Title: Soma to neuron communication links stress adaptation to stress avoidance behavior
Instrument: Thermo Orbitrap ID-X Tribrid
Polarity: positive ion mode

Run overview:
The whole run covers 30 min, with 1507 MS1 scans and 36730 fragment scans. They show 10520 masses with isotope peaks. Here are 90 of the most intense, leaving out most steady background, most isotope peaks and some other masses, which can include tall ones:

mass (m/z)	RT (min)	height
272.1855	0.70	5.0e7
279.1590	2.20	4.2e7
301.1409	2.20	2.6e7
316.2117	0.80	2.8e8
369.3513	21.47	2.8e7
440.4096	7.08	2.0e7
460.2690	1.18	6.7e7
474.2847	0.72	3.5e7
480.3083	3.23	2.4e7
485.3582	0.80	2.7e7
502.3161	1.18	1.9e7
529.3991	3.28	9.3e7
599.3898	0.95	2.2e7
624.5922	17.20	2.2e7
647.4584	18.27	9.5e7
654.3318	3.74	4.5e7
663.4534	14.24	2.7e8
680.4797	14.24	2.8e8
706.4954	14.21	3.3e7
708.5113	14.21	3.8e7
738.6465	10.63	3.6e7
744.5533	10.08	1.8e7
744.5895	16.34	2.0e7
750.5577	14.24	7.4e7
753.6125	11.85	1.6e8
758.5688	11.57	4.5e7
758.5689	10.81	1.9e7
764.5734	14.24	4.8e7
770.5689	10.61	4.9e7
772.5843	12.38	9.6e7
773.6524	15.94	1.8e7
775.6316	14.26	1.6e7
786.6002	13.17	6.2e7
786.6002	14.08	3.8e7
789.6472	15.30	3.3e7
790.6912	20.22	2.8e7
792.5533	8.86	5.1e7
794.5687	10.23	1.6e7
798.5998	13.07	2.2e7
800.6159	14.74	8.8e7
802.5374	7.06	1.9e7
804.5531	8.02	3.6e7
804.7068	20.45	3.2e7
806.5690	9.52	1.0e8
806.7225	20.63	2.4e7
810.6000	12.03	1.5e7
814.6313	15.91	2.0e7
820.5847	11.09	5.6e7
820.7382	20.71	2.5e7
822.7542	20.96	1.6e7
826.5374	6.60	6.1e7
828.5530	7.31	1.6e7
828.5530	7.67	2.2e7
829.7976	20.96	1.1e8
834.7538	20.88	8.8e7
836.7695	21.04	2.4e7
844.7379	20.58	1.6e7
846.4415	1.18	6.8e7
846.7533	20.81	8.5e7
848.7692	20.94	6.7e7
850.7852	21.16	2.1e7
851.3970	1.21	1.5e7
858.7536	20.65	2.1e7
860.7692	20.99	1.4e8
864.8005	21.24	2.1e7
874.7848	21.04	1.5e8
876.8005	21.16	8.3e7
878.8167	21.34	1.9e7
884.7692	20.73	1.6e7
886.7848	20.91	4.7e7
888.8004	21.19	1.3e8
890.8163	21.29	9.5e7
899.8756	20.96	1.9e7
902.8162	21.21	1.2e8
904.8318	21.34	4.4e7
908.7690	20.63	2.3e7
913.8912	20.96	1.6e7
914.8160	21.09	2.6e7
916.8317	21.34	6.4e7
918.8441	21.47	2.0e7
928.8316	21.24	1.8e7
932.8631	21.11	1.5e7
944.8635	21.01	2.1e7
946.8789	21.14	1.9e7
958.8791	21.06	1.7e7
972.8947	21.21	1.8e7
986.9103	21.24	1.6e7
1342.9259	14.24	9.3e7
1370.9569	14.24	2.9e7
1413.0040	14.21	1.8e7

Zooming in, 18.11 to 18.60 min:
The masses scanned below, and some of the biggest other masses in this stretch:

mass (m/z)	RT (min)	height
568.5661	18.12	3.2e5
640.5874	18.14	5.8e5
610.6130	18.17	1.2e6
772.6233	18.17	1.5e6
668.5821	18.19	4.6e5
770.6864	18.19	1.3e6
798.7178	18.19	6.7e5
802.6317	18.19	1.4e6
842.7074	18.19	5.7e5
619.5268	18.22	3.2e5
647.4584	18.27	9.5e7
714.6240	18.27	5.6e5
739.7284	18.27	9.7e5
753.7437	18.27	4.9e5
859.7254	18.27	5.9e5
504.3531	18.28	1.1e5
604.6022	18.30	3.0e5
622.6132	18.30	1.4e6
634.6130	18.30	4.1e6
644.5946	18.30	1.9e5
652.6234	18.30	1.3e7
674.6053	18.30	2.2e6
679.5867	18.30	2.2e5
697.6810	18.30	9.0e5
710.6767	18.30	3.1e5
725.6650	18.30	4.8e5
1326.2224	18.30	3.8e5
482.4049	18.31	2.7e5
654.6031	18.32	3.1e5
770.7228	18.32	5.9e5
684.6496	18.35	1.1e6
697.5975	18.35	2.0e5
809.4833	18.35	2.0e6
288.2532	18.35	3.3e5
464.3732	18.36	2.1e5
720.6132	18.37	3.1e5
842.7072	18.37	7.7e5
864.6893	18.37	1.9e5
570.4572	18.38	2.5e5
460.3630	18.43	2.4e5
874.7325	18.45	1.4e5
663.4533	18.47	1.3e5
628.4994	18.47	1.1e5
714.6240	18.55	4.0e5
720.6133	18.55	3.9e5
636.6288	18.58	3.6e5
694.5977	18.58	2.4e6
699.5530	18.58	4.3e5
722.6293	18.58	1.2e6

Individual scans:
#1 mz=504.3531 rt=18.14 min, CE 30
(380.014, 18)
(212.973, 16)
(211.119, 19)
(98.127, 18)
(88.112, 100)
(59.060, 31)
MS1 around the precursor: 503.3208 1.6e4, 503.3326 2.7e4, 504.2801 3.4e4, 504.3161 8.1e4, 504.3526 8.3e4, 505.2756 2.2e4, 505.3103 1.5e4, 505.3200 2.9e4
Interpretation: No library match. No formula scored well. Small ions: 88.112 C5H14N+, 59.060 C2H7N2+. The spectrum may be mixed.

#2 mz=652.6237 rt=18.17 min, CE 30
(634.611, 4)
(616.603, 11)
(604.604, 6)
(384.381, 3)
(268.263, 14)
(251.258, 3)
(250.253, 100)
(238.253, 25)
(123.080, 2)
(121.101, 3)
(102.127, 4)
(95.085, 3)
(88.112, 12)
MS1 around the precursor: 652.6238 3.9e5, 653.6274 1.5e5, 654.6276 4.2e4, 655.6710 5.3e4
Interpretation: Likely formula C41H81NO4 ([M+H]+, ion C41H82NO4+). Class: Sphingolipids.
Peak assignments: 634.611 = C41H80NO3+ loss of H2O; 616.603 = C41H78NO2+ loss of 2 H2O; 268.263 = C17H34NO+; 250.253 = C17H32N+; 238.253 = C16H32N+; 102.127 = C6H16N+; 88.112 = C5H14N+

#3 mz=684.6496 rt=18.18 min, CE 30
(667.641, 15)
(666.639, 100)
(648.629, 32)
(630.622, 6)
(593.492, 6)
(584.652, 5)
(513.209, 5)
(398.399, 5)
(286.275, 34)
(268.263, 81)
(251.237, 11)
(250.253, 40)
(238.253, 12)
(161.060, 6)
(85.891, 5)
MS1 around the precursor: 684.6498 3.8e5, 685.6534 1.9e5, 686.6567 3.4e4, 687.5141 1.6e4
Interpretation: Likely formula C42H85NO5 ([M+H]+, ion C42H86NO5+). Class: Sphingolipids.
Peak assignments: 666.639 = C42H84NO4+ loss of H2O; 648.629 = C42H82NO3+ loss of 2 H2O; 398.399 = C25H52NO2+; 268.263 = C17H34NO+; 251.237 = C17H31O+; 250.253 = C17H32N+; 238.253 = C16H32N+

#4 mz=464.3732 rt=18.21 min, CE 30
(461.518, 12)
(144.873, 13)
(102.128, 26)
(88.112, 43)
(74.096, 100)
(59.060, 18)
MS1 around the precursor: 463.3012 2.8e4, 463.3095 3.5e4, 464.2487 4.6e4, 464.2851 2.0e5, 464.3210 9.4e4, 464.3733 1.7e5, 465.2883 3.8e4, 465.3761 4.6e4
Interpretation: The ion is C28H50NO4+.
Peak assignments: 102.128 = C6H16N+; 88.112 = C5H14N+; 74.096 = C4H12N+

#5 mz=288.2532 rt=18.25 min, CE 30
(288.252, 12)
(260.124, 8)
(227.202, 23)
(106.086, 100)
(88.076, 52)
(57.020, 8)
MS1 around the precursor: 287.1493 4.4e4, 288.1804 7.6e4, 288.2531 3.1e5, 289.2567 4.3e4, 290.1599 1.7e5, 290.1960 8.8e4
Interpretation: Lauryl diethanolamide, CCCCCCCCCCCC(=O)N(CCO)CCO or a close isomer (C16H33NO3, [M+H]+). Class: Fatty Acyls.
Possible structures for C16H33NO3 [M+H]+ (probability): Lauryl diethanolamide, CCCCCCCCCCCC(=O)N(CCO)CCO 16%; none of these 84%
Peak assignments: 288.252 = C16H34NO3+ (precursor); 106.086 = C4H12NO2+; 88.076 = C4H10NO+

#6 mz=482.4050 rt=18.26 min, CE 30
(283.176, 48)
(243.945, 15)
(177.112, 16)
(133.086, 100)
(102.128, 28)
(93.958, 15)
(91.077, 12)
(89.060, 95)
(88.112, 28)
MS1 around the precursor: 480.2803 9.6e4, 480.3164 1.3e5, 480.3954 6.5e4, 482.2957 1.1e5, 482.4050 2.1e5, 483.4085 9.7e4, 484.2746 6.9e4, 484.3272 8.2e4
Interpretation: The ion is C25H56NO7+. Class: Organooxygen compounds.

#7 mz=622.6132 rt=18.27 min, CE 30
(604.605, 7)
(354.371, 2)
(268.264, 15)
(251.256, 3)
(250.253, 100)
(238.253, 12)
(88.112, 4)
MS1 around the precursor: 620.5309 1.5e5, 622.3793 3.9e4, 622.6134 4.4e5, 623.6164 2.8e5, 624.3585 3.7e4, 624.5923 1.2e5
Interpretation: The ion is C40H80NO3+. Class: Sphingolipids.
Peak assignments: 268.264 = C17H34NO+; 250.253 = C17H32N+; 238.253 = C16H32N+; 88.112 = C5H14N+

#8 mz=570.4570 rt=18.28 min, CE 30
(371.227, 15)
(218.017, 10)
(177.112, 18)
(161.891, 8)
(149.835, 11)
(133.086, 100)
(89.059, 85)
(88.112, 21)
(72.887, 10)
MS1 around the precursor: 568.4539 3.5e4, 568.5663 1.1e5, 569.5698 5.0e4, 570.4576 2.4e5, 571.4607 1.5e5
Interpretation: The ion is C29H64NO9+. Class: Organooxygen compounds.
Peak assignments: 371.227 = C16H35O9+; 177.112 = C8H17O4+; 133.086 = C6H13O3+; 89.059 = C4H9O2+

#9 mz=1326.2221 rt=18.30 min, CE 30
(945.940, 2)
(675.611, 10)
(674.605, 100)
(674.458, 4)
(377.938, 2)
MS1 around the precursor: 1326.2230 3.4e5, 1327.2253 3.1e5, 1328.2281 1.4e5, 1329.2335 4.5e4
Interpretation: Comes out with scan 2, and together they fit one molecule, C41H81NO4, as [M+H]+ there and [2M+Na]+ here. The ion is then C82H162N2NaO8+.

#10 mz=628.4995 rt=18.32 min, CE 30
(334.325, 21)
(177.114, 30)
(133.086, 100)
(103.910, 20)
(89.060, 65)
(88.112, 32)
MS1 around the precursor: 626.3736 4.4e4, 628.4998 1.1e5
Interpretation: The ion is C32H70NO10+. Class: Organooxygen compounds.
Peak assignments: 177.114 = C11H15NO+•; 133.086 = C6H13O3+; 89.060 = C4H9O2+

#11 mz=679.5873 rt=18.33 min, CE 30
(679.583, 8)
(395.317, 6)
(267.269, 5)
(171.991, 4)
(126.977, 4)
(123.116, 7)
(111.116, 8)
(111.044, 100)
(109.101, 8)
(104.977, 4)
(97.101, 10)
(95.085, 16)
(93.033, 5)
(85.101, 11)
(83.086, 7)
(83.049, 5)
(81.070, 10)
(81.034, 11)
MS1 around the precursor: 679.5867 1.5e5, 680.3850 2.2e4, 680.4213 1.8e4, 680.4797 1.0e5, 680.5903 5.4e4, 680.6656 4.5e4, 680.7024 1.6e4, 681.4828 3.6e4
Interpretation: Tentative composition C42H79O6+.
Peak assignments: 679.583 = C42H79O6+ (precursor); 123.116 = C9H15+; 111.116 = C8H15+; 111.044 = C6H7O2+; 109.101 = C8H13+; 97.101 = C7H13+; 95.085 = C7H11+; 93.033 = C6H5O+; 85.101 = C6H13+; 83.086 = C6H11+; 83.049 = C5H7O+; 81.070 = C6H9+; 81.034 = C5H5O+

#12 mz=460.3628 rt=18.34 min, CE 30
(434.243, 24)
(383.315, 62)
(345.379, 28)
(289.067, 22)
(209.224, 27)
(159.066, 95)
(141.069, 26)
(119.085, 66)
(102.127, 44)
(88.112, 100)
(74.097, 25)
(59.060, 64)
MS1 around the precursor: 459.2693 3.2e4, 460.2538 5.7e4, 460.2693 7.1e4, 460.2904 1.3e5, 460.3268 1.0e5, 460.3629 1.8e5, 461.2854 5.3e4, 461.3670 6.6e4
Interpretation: Tentative composition C25H50NO6+. The spectrum may be mixed.
Peak assignments: 383.315 = C23H43O4+ loss of C2H7NO2; 159.066 = C7H11O4+; 141.069 = C11H9+; 119.085 = C9H11+

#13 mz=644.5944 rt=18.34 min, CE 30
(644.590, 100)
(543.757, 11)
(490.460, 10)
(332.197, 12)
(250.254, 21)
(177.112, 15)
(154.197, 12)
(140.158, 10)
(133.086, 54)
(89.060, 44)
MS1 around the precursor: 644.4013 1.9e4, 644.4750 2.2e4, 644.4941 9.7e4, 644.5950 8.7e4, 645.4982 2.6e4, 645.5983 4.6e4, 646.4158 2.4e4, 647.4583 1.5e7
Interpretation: Elutes with scan 7, and together they fit one molecule, C40H79NO3, as [M+H]+ there and [M+Na]+ here. Tentatively the lipid Cer 40:1;O2 (C40H79NO3, [M+Na]+). A better scan would help confirm this. The spectrum may be mixed.
Peak assignments: 644.590 = C40H79NNaO3+ (precursor); 490.460 = C32H60NO2+

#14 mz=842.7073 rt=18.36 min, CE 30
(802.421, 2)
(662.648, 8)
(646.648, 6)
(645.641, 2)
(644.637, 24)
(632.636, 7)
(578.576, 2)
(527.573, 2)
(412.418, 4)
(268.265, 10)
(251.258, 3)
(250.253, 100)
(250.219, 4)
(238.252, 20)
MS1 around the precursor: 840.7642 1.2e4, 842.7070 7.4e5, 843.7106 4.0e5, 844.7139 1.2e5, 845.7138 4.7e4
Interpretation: [M+H]+ of HexCer 43:1;O3, C49H95NO9.
Peak assignments: 646.648 = C43H84NO2+; 250.253 = C17H32N+; 238.252 = C16H32N+

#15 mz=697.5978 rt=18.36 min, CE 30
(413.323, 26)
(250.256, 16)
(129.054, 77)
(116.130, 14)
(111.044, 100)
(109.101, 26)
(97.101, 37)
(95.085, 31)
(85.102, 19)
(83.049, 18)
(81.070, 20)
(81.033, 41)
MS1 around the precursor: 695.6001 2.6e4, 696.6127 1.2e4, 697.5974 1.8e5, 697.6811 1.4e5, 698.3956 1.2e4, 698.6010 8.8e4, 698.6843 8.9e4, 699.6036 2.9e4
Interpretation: Likely formula C42H80O7 ([M+H]+, ion C42H81O7+).
Possible structures for C42H80O7 [M+H]+ (probability): CCCCCCCCCCCCCCCCCC(=O)OC(CO)C1OCC(O)C1OC(=O)CCCCCCCCCCCCCCCCC 11%; CC(C)CCCCCCCCCCCCCCC(=O)OCC(OC(=O)CCCCCCCCCCCCCCC(C)C)C1OCC(O)C1O 10%; CCCCCCCCCCCCCCCCCC(=O)OCC(OC(=O)CCCCCCCCCCCCCCCCC)C1OCC(O)C1O 9%; CCCCCCCCCCCCCCCCCC(=O)OCC1OCC(O)C(OC(=O)CCCCCCCCCCCCCCCCC)C1O 5%; none of these 65%
Peak assignments: 129.054 = C6H9O3+; 111.044 = C6H7O2+; 109.101 = C8H13+; 97.101 = C7H13+; 95.085 = C7H11+; 85.102 = C6H13+; 83.049 = C5H7O+; 81.070 = C6H9+; 81.033 = C5H5O+

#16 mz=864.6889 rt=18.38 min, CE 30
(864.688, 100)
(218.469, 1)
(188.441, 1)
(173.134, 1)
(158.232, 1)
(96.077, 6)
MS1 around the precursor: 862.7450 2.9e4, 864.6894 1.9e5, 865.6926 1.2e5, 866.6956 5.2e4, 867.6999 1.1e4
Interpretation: Appears at about the same time as scan 14, and the two masses fit one molecule, C49H95NO9, as [M+H]+ there and [M+Na]+ here. Likely the lipid HexCer 43:1;O3 (C49H95NO9, [M+Na]+). This ion alone may not settle the call.
Peak assignments: 864.688 = C49H95NNaO9+ (precursor); 96.077 = C4H11NNa+

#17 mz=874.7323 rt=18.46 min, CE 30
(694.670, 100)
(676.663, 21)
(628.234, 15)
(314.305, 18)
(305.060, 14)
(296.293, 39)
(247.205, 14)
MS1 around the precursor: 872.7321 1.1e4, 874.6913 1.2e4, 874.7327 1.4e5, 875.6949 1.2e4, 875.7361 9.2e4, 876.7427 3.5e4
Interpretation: Likely formula C50H99NO10 ([M+H]+, ion C50H100NO10+). Class: Sphingolipids.
Peak assignments: 694.670 = C44H88NO4+; 314.305 = C19H40NO2+; 247.205 = C17H27O+

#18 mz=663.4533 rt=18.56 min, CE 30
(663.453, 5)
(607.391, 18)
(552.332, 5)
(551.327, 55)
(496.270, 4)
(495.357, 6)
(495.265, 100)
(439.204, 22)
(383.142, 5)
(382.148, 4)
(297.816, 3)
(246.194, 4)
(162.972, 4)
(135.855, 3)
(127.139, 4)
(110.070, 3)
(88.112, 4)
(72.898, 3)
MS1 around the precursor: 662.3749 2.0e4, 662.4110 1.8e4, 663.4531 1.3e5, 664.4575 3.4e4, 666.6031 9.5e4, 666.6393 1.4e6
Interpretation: Neutral formula C42H63O4P ([M+H]+); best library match Tris(2,4-di-tert-butylphenyl)phosphate, SMILES CC(C)(C)c1ccc(OP(=O)(Oc2ccc(C(C)(C)C)cc2C(C)(C)C)Oc2ccc(C(C)(C)C)cc2C(C)(C)C)c(C(C)(C)C)c1. Regioisomers cannot be ruled out by MS2. Compound class: Organic phosphoric acids and derivatives.
Peak assignments: 663.453 = C42H64O4P+ (precursor); 607.391 = C38H56O4P+ loss of C4H8; 551.327 = C34H48O4P+; 495.265 = C30H40O4P+

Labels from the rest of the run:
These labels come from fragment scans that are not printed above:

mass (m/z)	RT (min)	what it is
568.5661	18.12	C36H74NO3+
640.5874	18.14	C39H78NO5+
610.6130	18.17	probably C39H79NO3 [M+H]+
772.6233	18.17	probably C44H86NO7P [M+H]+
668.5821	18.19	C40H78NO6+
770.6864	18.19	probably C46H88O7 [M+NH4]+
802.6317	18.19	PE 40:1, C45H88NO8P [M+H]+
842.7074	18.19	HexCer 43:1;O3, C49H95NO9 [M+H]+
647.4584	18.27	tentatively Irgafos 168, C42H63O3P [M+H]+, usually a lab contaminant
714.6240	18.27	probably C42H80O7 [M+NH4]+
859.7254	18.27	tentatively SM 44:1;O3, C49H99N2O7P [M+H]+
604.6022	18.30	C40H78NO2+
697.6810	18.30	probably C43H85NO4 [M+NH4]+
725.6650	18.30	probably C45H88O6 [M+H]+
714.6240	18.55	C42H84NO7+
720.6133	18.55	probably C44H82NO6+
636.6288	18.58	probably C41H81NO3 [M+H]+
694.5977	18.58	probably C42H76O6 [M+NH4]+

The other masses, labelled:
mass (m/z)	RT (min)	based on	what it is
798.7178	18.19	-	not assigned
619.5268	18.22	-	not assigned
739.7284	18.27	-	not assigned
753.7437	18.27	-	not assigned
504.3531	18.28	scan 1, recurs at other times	not assigned (perhaps background, or a peak's tail)
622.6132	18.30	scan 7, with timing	probably [M+H]+ of the molecule that gives 644.5946 (tentatively Cer 40:1;O2)
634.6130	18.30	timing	probably [M+H-H2O]+ of the molecule that gives 652.6234 (C41H81NO4)
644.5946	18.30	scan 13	tentatively Cer 40:1;O2, C40H79NO3 [M+Na]+ (the spectrum may be mixed)
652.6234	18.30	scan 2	probably C41H81NO4 [M+H]+
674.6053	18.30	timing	probably [M+Na]+ of the molecule that gives 652.6234 (C41H81NO4)
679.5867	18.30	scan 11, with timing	probably [M+H-H2O]+ of the molecule that gives 714.6240 (C42H80O7)
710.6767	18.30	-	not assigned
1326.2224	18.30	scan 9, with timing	probably [2M+Na]+ of the molecule that gives 652.6234 (C41H81NO4)
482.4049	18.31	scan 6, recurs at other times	C25H56NO7+ (perhaps background, or a peak's tail)
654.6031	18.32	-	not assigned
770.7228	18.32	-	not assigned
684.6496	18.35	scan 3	probably C42H85NO5 [M+H]+
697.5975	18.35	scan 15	probably C42H80O7 [M+H]+
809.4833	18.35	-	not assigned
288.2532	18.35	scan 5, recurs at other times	Lauryl diethanolamide or an isomer, C16H33NO3 [M+H]+, usually a lab contaminant (perhaps background, or a peak's tail)
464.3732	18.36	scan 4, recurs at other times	C28H50NO4+ (perhaps background, or a peak's tail)
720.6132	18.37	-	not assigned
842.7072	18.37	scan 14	HexCer 43:1;O3, C49H95NO9 [M+H]+
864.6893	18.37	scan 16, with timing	probably [M+Na]+ of the molecule that gives 842.7072 (HexCer 43:1;O3)
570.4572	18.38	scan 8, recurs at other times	C29H64NO9+ (perhaps background, or a peak's tail)
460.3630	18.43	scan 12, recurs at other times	tentatively C25H50NO6+ (the spectrum may be mixed) (perhaps background, or a peak's tail)
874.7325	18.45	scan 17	probably C50H99NO10 [M+H]+
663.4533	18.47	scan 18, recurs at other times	putatively Tris(2,4-di-tert-butylphenyl)phosphate, C42H63O4P [M+H]+, usually a lab contaminant (perhaps background, or a peak's tail)
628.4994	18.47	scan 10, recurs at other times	C32H70NO10+ (perhaps background, or a peak's tail)
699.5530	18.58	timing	probably [M+Na]+ of the molecule that gives 694.5977 (C42H76O6)
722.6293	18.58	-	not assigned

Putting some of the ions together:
- At 18.27 min, 2 masses probably come from one molecule, C42H80O7: 714.6240 [M+NH4]+ and 679.5867 [M+H-H2O]+.
- At 18.30 min, 2 masses probably come from one molecule, tentatively Cer 40:1;O2 (C40H79NO3): 644.5946 [M+Na]+ and 622.6132 [M+H]+.
- At 18.30 min, 4 masses probably come from one molecule, C41H81NO4: 652.6234 [M+H]+, 674.6053 [M+Na]+, 634.6130 [M+H-H2O]+ and 1326.2224 [2M+Na]+.
- At 18.37 min, 2 masses probably come from one molecule, HexCer 43:1;O3 (C49H95NO9): 842.7072 [M+H]+ and 864.6893 [M+Na]+.
- At 18.58 min, 2 masses probably come from one molecule, C42H76O6: 694.5977 [M+NH4]+ and 699.5530 [M+Na]+.